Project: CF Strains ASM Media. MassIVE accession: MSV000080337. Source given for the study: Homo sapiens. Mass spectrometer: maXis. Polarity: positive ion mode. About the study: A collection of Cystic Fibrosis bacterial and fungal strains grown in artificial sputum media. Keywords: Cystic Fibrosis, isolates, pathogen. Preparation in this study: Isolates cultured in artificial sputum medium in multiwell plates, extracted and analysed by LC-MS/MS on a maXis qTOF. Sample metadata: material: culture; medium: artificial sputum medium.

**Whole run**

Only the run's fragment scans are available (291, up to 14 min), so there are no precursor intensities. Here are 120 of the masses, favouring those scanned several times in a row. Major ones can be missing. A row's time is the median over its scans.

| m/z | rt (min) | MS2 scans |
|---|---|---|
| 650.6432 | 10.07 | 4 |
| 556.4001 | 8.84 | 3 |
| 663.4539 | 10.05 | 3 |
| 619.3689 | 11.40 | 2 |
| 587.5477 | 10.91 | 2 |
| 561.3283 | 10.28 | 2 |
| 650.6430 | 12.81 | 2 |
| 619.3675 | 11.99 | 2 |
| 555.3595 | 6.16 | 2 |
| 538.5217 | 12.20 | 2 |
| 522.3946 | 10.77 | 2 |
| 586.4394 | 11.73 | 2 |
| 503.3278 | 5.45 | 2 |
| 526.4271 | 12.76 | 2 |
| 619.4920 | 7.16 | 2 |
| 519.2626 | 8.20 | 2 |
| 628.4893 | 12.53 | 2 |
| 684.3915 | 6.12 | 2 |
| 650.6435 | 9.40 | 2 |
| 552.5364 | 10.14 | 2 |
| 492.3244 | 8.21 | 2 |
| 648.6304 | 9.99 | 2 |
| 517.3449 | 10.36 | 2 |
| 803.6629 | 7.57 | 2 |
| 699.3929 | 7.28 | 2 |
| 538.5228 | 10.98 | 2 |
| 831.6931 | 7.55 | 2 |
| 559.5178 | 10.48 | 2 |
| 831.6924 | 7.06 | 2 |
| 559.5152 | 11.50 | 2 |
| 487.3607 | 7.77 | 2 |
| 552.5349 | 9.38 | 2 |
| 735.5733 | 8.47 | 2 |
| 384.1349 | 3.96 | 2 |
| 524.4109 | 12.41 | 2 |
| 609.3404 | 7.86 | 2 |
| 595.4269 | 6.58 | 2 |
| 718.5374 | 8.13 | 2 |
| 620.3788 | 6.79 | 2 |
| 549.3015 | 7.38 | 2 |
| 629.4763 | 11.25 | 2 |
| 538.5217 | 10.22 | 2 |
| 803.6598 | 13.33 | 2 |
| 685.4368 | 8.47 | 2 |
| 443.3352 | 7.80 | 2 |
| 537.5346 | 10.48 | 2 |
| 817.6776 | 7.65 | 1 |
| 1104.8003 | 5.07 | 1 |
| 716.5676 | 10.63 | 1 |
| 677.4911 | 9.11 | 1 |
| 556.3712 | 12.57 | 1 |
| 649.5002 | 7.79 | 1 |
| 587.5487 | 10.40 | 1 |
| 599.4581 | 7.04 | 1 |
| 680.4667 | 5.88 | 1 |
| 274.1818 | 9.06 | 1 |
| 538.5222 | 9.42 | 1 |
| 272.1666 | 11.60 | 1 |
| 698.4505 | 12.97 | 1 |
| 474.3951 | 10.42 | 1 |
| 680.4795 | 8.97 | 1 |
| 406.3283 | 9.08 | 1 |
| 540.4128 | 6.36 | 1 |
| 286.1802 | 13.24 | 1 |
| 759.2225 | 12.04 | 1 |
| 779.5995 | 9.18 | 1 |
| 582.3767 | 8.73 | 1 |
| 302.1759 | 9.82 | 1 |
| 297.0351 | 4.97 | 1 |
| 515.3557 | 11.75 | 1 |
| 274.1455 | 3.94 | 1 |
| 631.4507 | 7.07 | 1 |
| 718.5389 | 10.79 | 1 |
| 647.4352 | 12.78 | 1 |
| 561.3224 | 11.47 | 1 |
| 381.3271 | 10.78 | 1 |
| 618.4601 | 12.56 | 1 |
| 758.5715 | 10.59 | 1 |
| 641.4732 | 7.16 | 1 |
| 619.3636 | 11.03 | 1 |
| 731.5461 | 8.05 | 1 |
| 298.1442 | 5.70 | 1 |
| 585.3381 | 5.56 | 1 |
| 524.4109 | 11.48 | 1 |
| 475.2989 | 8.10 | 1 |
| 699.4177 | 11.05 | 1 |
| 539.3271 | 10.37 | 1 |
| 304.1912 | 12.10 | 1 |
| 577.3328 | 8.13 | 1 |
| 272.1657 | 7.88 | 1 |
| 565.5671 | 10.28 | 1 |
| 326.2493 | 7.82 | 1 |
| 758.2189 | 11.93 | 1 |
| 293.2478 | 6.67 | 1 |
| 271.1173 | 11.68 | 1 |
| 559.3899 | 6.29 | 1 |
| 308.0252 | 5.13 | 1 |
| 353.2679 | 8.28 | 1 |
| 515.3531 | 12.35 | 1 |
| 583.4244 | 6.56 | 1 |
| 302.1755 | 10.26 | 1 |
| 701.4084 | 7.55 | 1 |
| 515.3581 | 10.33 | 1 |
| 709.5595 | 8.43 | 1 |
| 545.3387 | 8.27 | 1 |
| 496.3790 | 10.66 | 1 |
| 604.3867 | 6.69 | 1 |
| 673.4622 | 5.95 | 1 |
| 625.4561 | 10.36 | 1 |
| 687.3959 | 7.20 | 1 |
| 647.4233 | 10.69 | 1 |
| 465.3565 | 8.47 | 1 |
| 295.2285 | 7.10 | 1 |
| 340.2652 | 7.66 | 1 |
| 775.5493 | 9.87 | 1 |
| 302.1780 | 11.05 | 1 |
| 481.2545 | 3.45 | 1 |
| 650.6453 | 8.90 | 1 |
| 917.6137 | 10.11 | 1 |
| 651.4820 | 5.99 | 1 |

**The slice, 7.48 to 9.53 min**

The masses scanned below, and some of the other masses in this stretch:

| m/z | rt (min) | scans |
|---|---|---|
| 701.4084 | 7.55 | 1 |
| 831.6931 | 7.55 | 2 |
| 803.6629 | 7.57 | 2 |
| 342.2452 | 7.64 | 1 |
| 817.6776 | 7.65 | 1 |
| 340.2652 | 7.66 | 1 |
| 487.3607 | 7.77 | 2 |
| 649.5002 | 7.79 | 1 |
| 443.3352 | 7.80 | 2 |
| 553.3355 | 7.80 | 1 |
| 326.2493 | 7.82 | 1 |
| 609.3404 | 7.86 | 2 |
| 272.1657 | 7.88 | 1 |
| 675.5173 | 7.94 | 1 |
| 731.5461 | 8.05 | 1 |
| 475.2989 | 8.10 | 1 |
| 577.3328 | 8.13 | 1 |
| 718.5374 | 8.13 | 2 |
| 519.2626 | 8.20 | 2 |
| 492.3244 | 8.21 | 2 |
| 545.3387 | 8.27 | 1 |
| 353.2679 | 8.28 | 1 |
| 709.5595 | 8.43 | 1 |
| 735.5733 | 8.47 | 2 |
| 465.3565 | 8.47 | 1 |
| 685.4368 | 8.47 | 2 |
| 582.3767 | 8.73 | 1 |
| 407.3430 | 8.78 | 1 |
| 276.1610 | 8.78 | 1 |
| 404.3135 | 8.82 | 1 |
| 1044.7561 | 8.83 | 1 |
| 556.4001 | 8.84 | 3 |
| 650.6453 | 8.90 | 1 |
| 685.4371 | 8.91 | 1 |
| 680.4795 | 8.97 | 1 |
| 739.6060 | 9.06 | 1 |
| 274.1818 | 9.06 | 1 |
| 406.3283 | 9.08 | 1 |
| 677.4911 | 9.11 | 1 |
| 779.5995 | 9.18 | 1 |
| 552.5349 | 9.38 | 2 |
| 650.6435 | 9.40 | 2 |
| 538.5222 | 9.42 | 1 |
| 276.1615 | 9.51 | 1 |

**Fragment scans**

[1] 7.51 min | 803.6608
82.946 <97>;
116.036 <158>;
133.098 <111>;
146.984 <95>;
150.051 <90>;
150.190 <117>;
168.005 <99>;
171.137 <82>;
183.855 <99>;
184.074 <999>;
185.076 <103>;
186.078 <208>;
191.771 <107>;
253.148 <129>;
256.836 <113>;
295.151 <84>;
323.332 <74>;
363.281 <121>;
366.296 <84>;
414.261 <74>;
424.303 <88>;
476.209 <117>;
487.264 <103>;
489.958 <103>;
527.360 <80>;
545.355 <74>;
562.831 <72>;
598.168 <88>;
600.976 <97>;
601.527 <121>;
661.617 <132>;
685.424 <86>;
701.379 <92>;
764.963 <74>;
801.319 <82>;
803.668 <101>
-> Composition C45H92N2O7P+; not identified further. A better scan would help confirm this. (p = 0.93).
Peak assignments: 803.668 = C45H92N2O7P+ (precursor) | 323.332 = C22H43O+ | 171.137 = C10H19O2+ | 168.005 = C3H7NO5P+ | 146.984 = C4H4O4P+ | 133.098 = C5H13N2O2+ | 116.036 = C4H6NO3+

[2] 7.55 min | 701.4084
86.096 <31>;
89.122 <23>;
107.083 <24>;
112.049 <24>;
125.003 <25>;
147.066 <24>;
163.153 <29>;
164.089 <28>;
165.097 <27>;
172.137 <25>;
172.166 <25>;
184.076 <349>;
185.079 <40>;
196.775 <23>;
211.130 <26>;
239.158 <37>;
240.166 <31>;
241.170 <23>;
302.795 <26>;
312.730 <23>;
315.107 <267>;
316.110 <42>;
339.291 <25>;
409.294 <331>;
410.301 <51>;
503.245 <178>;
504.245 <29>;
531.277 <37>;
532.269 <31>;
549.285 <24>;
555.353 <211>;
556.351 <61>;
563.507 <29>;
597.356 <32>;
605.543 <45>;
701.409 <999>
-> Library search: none. Formula: undetermined. Losses from the precursor: C6H10O4 to 555.353. Small ions: 86.096 C5H12N+.

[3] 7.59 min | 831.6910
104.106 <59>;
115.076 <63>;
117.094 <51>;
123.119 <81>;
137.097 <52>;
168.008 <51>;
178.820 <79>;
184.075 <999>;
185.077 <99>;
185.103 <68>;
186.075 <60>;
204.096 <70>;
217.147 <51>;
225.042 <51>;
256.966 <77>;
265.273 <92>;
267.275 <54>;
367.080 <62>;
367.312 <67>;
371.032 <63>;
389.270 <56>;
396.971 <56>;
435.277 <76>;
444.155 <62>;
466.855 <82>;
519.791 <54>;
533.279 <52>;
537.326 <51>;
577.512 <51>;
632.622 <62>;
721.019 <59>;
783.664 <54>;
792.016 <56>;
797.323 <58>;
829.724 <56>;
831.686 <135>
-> Best ion formula, uncertain: C47H96N2O7P+.
Peak assignments: 831.686 = C47H96N2O7P+ (precursor) | 225.042 = C9H10N2O3P+ | 186.075 = C8H12NO4+ | 184.075 = C12H10NO+ | 137.097 = C9H13O+ | 115.076 = C6H11O2+ | 104.106 = C5H14NO+

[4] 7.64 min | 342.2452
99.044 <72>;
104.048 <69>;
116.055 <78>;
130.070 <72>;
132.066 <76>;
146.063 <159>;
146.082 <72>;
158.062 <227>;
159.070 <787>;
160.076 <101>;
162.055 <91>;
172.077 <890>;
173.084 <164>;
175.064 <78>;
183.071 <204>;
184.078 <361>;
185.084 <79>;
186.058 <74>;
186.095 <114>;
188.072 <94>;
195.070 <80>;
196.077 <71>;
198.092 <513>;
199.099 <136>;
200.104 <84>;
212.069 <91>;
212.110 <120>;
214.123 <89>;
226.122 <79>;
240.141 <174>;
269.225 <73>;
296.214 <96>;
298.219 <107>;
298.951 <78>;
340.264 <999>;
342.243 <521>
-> Best ion formula, uncertain: C22H32NO2+.

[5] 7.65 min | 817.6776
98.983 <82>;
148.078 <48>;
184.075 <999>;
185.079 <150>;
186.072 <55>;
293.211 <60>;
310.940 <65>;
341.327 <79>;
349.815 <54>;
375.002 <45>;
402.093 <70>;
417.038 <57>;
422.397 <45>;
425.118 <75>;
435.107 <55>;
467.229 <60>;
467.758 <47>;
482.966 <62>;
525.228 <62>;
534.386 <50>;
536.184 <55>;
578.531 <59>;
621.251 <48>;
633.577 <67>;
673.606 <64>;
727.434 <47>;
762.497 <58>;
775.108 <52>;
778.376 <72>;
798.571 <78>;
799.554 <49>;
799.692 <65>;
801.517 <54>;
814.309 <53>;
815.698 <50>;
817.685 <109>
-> Best ion formula, uncertain: C46H94N2O7P+. (p = 0.75).
Peak assignments: 817.685 = C46H94N2O7P+ (precursor) | 422.397 = C27H52NO2+ | 293.211 = C18H29O3+ | 98.983 = H4O4P+

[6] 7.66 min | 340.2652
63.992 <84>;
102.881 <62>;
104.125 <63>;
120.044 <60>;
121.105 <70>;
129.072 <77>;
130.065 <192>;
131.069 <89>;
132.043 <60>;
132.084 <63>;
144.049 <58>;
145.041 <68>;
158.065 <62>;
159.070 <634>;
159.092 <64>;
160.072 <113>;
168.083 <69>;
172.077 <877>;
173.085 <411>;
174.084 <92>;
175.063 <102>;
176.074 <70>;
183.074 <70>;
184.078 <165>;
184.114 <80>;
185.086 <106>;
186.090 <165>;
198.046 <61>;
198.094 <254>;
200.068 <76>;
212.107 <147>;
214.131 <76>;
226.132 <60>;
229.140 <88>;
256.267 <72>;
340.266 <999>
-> Best ion formula, uncertain: C23H34NO+. (p = 0.60).
Peak assignments: 340.266 = C23H34NO+ (precursor) | 212.107 = C14H14NO+ | 186.090 = C12H12NO+ | 172.077 = C11H10NO+ | 130.065 = C9H8N+ | 120.044 = C7H6NO+
Possible structures for C23H33NO [M+H]+ (probability): 10% 1-methyl-8-[(E)-tridec-2-enyl]quinolin-4-one, CCCCCCCCCCC=CCc1cccc2c(=O)ccn(C)c12 | 7% 2-[(E)-dodec-1-enyl]-1-ethylquinolin-4-one, CCCCCCCCCCC=Cc1cc(=O)c2ccccc2n1CC | 83% not listed

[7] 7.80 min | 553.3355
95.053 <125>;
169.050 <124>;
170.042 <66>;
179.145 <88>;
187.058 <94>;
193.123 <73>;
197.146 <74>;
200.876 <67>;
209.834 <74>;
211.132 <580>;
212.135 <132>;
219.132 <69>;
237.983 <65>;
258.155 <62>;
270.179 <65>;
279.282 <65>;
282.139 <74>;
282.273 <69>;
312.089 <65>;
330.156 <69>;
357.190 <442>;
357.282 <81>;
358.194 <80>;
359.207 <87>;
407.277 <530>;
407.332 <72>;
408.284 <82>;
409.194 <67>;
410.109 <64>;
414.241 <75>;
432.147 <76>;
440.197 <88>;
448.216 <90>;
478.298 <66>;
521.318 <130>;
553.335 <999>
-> Composition C28H50NaO9+; not identified further. A better scan would help confirm this.

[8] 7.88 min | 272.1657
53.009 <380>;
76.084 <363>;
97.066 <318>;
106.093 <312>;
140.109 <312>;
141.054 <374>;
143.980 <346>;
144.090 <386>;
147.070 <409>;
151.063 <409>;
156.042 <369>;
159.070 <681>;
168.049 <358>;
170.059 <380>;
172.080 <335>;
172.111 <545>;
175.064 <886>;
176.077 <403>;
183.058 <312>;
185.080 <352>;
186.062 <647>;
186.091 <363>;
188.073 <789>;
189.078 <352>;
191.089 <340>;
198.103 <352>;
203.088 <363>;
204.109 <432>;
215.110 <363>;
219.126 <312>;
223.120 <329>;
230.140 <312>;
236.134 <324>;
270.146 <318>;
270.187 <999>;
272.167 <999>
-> Best ion formula, uncertain: C17H22NO2+. A better scan would help confirm this. Much of the strong signal is not assigned to this ion.

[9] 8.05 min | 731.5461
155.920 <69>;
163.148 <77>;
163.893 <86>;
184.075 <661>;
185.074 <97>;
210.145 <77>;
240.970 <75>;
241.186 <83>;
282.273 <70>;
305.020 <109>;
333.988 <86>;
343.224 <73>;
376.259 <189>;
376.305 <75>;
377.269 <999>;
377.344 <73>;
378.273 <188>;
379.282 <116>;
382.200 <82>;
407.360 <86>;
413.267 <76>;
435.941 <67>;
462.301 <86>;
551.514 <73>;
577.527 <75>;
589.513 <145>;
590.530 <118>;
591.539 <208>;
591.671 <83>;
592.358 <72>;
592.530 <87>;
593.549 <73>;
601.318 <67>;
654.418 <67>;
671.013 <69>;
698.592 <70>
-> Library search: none. Formula: undetermined. Losses from the precursor: C2H8NO4P to 590.530. Small ions: 163.148 C12H19+.

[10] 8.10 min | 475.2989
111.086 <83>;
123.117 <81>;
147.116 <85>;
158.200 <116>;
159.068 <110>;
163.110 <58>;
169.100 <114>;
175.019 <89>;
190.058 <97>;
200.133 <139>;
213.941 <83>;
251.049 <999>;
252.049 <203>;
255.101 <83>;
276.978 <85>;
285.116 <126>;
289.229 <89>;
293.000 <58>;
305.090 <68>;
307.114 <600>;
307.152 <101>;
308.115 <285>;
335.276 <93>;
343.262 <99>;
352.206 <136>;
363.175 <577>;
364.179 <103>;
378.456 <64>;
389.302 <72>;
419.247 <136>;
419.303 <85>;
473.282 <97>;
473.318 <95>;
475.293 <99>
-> Best ion formula, uncertain: C28H44O4P+.

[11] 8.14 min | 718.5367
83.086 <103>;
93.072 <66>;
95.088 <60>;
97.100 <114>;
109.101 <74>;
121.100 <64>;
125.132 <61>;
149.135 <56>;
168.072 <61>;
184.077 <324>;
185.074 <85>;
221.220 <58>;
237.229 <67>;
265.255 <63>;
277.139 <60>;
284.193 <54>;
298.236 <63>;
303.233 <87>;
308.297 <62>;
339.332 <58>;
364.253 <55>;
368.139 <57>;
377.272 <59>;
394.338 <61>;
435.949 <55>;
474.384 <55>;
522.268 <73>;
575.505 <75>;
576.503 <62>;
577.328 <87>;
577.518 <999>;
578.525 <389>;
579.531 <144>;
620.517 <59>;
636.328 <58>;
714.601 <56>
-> Composition C39H77NO8P+; not identified further. (p = 0.99).
Peak assignments: 620.517 = C38H71NO3P+ | 577.518 = C37H69O4+ | 575.505 = C37H67O4+ | 308.297 = C20H38NO+ | 303.233 = C20H31O2+ | 298.236 = C17H32NO3+ | 184.077 = C12H10NO+ | 125.132 = C9H17+ | 121.100 = C9H13+ | 109.101 = C8H13+ | 97.100 = C7H13+ | 83.086 = C6H11+

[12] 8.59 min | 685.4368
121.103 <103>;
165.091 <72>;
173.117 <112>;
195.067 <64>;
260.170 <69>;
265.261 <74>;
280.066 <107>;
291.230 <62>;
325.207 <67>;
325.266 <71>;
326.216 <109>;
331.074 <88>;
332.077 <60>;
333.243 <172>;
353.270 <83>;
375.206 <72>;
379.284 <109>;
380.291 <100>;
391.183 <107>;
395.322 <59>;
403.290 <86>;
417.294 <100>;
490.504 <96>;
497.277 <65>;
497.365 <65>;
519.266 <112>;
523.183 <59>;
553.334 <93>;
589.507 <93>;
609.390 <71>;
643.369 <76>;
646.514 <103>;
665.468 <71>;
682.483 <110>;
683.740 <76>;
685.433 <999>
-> Best ion formula, uncertain: C42H63NaO4P+. Another ion of the same compound would help confirm this.

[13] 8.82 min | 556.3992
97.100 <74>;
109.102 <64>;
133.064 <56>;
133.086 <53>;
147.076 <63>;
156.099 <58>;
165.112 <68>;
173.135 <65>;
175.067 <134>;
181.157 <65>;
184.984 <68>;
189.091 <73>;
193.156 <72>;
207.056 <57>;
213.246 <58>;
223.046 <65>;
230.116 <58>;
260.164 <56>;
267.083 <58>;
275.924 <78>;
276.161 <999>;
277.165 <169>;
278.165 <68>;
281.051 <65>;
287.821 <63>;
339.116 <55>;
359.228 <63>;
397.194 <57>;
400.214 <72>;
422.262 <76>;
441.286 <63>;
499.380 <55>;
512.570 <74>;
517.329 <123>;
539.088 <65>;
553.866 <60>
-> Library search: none. Formula: undetermined. Small ions: 109.102 C8H13+, 97.100 C7H13+.

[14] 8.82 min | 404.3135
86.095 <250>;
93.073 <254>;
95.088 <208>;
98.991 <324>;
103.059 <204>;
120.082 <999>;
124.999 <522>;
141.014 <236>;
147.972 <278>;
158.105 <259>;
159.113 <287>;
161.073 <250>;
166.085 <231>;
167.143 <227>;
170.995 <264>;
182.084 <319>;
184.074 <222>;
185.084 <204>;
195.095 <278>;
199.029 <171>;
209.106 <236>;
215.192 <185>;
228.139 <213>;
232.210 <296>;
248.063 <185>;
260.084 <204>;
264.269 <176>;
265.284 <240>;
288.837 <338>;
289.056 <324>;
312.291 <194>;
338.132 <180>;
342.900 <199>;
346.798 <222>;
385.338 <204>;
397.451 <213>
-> Best ion formula, uncertain: C25H42NO3+. A better scan would help confirm this. Much of the strong signal is not assigned to this ion.

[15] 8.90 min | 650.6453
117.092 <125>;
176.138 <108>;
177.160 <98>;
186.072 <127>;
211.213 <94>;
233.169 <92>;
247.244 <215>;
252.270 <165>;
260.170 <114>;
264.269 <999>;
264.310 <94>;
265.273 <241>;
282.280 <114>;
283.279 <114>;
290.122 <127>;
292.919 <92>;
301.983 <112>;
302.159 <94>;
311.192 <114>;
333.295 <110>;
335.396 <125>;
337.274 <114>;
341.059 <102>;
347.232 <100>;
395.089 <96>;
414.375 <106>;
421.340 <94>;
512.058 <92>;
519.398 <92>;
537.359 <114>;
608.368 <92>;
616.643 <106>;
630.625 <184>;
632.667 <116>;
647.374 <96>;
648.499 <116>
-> [M+H]+ of Cer 18:1;O2/24:0, C42H83NO3 (rule-based lipid annotation).
Peak assignments: 337.274 = C21H37O3+ | 282.280 = C18H36NO+ | 264.269 = C18H34N+ | 252.270 = C17H34N+ | 247.244 = C18H31+ | 117.092 = C6H13O2+

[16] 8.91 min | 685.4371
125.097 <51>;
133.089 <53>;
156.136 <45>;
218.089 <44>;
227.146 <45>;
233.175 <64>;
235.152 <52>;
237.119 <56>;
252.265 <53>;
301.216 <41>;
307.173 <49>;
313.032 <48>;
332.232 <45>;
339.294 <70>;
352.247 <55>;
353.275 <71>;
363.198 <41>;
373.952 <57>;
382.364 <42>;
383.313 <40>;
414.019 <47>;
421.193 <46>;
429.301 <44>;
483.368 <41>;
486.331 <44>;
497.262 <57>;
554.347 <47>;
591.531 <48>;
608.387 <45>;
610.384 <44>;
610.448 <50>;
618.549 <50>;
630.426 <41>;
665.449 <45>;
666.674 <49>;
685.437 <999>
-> Best ion formula, uncertain: C42H63NaO4P+. Another ion of the same compound would help confirm this.

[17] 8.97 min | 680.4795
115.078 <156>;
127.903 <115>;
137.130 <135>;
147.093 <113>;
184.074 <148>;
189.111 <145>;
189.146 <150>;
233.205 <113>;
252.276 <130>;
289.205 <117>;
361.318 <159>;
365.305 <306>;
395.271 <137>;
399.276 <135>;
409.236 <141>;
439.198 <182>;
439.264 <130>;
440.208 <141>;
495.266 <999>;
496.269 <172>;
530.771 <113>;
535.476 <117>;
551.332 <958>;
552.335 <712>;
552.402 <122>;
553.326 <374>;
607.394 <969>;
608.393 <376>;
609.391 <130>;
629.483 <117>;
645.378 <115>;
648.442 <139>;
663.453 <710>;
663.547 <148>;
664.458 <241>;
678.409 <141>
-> [M+NH4]+ of C42H63O4P, probably Tris(2,4-di-tert-butylphenyl)phosphate, CC(C)(C)c1ccc(OP(=O)(Oc2ccc(C(C)(C)C)cc2C(C)(C)C)Oc2ccc(C(C)(C)C)cc2C(C)(C)C)c(C(C)(C)C)c1. (p = 0.74). Class: Organic phosphoric acids and derivatives.
Peak assignments: 663.453 = C42H64O4P+ | 607.394 = C38H56O4P+ | 551.332 = C34H48O4P+ | 495.266 = C30H40O4P+ | 395.271 = C23H40O3P+ | 184.074 = C5H15NO4P+
Possible structures for C42H63O4P [M+NH4]+ (probability): 74% Tris(2,4-di-tert-butylphenyl)phosphate, CC(C)(C)c1ccc(OP(=O)(Oc2ccc(C(C)(C)C)cc2C(C)(C)C)Oc2ccc(C(C)(C)C)cc2C(C)(C)C)c(C(C)(C)C)c1 | 26% not listed

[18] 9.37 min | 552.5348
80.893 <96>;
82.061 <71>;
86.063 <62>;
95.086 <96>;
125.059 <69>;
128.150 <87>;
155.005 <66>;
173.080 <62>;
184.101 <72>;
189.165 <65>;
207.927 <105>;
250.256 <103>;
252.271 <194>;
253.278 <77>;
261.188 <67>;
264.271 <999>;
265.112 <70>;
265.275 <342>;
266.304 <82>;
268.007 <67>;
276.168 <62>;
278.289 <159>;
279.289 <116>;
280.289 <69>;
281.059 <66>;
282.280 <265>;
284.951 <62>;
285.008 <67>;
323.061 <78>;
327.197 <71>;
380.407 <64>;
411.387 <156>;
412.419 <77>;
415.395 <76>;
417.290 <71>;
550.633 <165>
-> Cer 18:1;O2/17:0, C35H69NO3, [M+H]+; ceramide by its class-specific fragments.
Peak assignments: 411.387 = C26H51O3+ | 282.280 = C18H36NO+ | 264.271 = C18H34N+ | 252.271 = C17H34N+ | 189.165 = C14H21+ | 125.059 = C7H9O2+ | 95.086 = C7H11+

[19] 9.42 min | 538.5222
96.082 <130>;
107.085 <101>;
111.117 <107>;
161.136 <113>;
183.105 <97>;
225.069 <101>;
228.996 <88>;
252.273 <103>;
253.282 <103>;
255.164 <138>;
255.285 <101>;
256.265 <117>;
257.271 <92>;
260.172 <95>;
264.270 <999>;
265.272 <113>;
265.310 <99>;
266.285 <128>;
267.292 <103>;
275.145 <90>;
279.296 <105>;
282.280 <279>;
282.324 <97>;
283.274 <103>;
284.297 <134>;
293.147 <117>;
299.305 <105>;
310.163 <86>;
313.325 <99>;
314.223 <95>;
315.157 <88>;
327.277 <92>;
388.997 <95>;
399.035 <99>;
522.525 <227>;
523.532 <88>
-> Fragments are those of a ceramide. Mass fits Cer 18:1;O2/16:0, C34H67NO3, as [M+H]+.
Peak assignments: 284.297 = C18H38NO+ | 282.280 = C18H36NO+ | 266.285 = C18H36N+ | 264.270 = C18H34N+ | 256.265 = C16H34NO+ | 111.117 = C8H15+ | 107.085 = C8H11+ | 96.082 = C6H10N+

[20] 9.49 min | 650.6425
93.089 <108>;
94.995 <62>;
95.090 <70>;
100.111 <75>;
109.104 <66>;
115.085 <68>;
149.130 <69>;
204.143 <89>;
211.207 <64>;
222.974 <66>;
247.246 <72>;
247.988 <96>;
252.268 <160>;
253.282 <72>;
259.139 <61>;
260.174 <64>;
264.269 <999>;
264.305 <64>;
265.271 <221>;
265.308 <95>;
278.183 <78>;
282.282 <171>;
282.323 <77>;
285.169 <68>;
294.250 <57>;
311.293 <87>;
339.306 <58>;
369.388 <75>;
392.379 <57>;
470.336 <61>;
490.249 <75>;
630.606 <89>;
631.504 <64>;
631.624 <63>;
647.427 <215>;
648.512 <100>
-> Level 3: Cer 18:1;O2/24:0 | C42H83NO3 | [M+H]+.
Peak assignments: 339.306 = C25H39+ | 311.293 = C20H39O2+ | 264.269 = C18H34N+ | 252.268 = C17H34N+ | 211.207 = C14H27O+ | 100.111 = C6H14N+

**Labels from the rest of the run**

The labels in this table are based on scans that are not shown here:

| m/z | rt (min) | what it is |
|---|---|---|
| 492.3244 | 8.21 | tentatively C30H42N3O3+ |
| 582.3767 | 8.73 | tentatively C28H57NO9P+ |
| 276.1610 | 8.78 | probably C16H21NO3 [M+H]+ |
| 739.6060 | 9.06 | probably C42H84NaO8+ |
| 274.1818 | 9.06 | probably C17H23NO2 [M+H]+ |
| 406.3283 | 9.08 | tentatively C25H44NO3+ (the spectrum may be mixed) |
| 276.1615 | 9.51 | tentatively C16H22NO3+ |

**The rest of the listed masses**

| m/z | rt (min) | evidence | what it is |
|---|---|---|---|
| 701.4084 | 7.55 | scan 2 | unknown |
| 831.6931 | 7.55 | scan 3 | tentatively C47H96N2O7P+ |
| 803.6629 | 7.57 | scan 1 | probably C45H92N2O7P+ |
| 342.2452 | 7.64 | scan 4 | tentatively C22H32NO2+ |
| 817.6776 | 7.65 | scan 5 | tentatively C46H94N2O7P+ |
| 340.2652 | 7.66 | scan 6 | tentatively C23H34NO+ |
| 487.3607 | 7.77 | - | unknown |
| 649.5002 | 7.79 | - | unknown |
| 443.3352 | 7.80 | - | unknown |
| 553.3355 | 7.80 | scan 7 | probably C28H50NaO9+ |
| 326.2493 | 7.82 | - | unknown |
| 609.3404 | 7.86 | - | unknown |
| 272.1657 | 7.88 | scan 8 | tentatively C17H22NO2+ (the spectrum may be mixed) |
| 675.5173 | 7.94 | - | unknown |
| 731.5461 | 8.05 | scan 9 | unknown |
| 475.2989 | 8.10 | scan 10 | tentatively C28H44O4P+ |
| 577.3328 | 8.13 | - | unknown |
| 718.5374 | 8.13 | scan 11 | C39H77NO8P+ |
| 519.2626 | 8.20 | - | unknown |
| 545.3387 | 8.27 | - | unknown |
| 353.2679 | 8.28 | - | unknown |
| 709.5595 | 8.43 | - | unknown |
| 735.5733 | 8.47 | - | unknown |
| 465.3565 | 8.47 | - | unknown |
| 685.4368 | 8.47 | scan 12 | tentatively C42H63NaO4P+ |
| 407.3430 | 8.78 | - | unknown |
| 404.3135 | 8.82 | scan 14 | tentatively C25H42NO3+ (the spectrum may be mixed) |
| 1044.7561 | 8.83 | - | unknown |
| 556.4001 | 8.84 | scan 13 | unknown |
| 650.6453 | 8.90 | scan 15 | Cer 18:1;O2/24:0, C42H83NO3 [M+H]+ |
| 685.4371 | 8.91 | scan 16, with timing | probably [M+Na]+ of the molecule that gives 680.4795 (likely Tris(2,4-di-tert-butylphenyl)phosphate), usually a lab contaminant |
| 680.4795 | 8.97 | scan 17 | likely Tris(2,4-di-tert-butylphenyl)phosphate, C42H63O4P [M+NH4]+, usually a lab contaminant |
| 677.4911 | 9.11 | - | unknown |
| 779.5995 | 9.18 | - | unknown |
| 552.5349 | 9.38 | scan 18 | Cer 18:1;O2/17:0, C35H69NO3 [M+H]+ |
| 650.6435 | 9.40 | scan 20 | Cer 18:1;O2/24:0, C42H83NO3 [M+H]+ |
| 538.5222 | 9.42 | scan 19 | Cer 18:1;O2/16:0, C34H67NO3 [M+H]+ |

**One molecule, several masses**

- At 8.97 min, 2 masses probably come from one molecule, likely Tris(2,4-di-tert-butylphenyl)phosphate (C42H63O4P), usually a lab contaminant: 680.4795 [M+NH4]+ and 685.4371 [M+Na]+.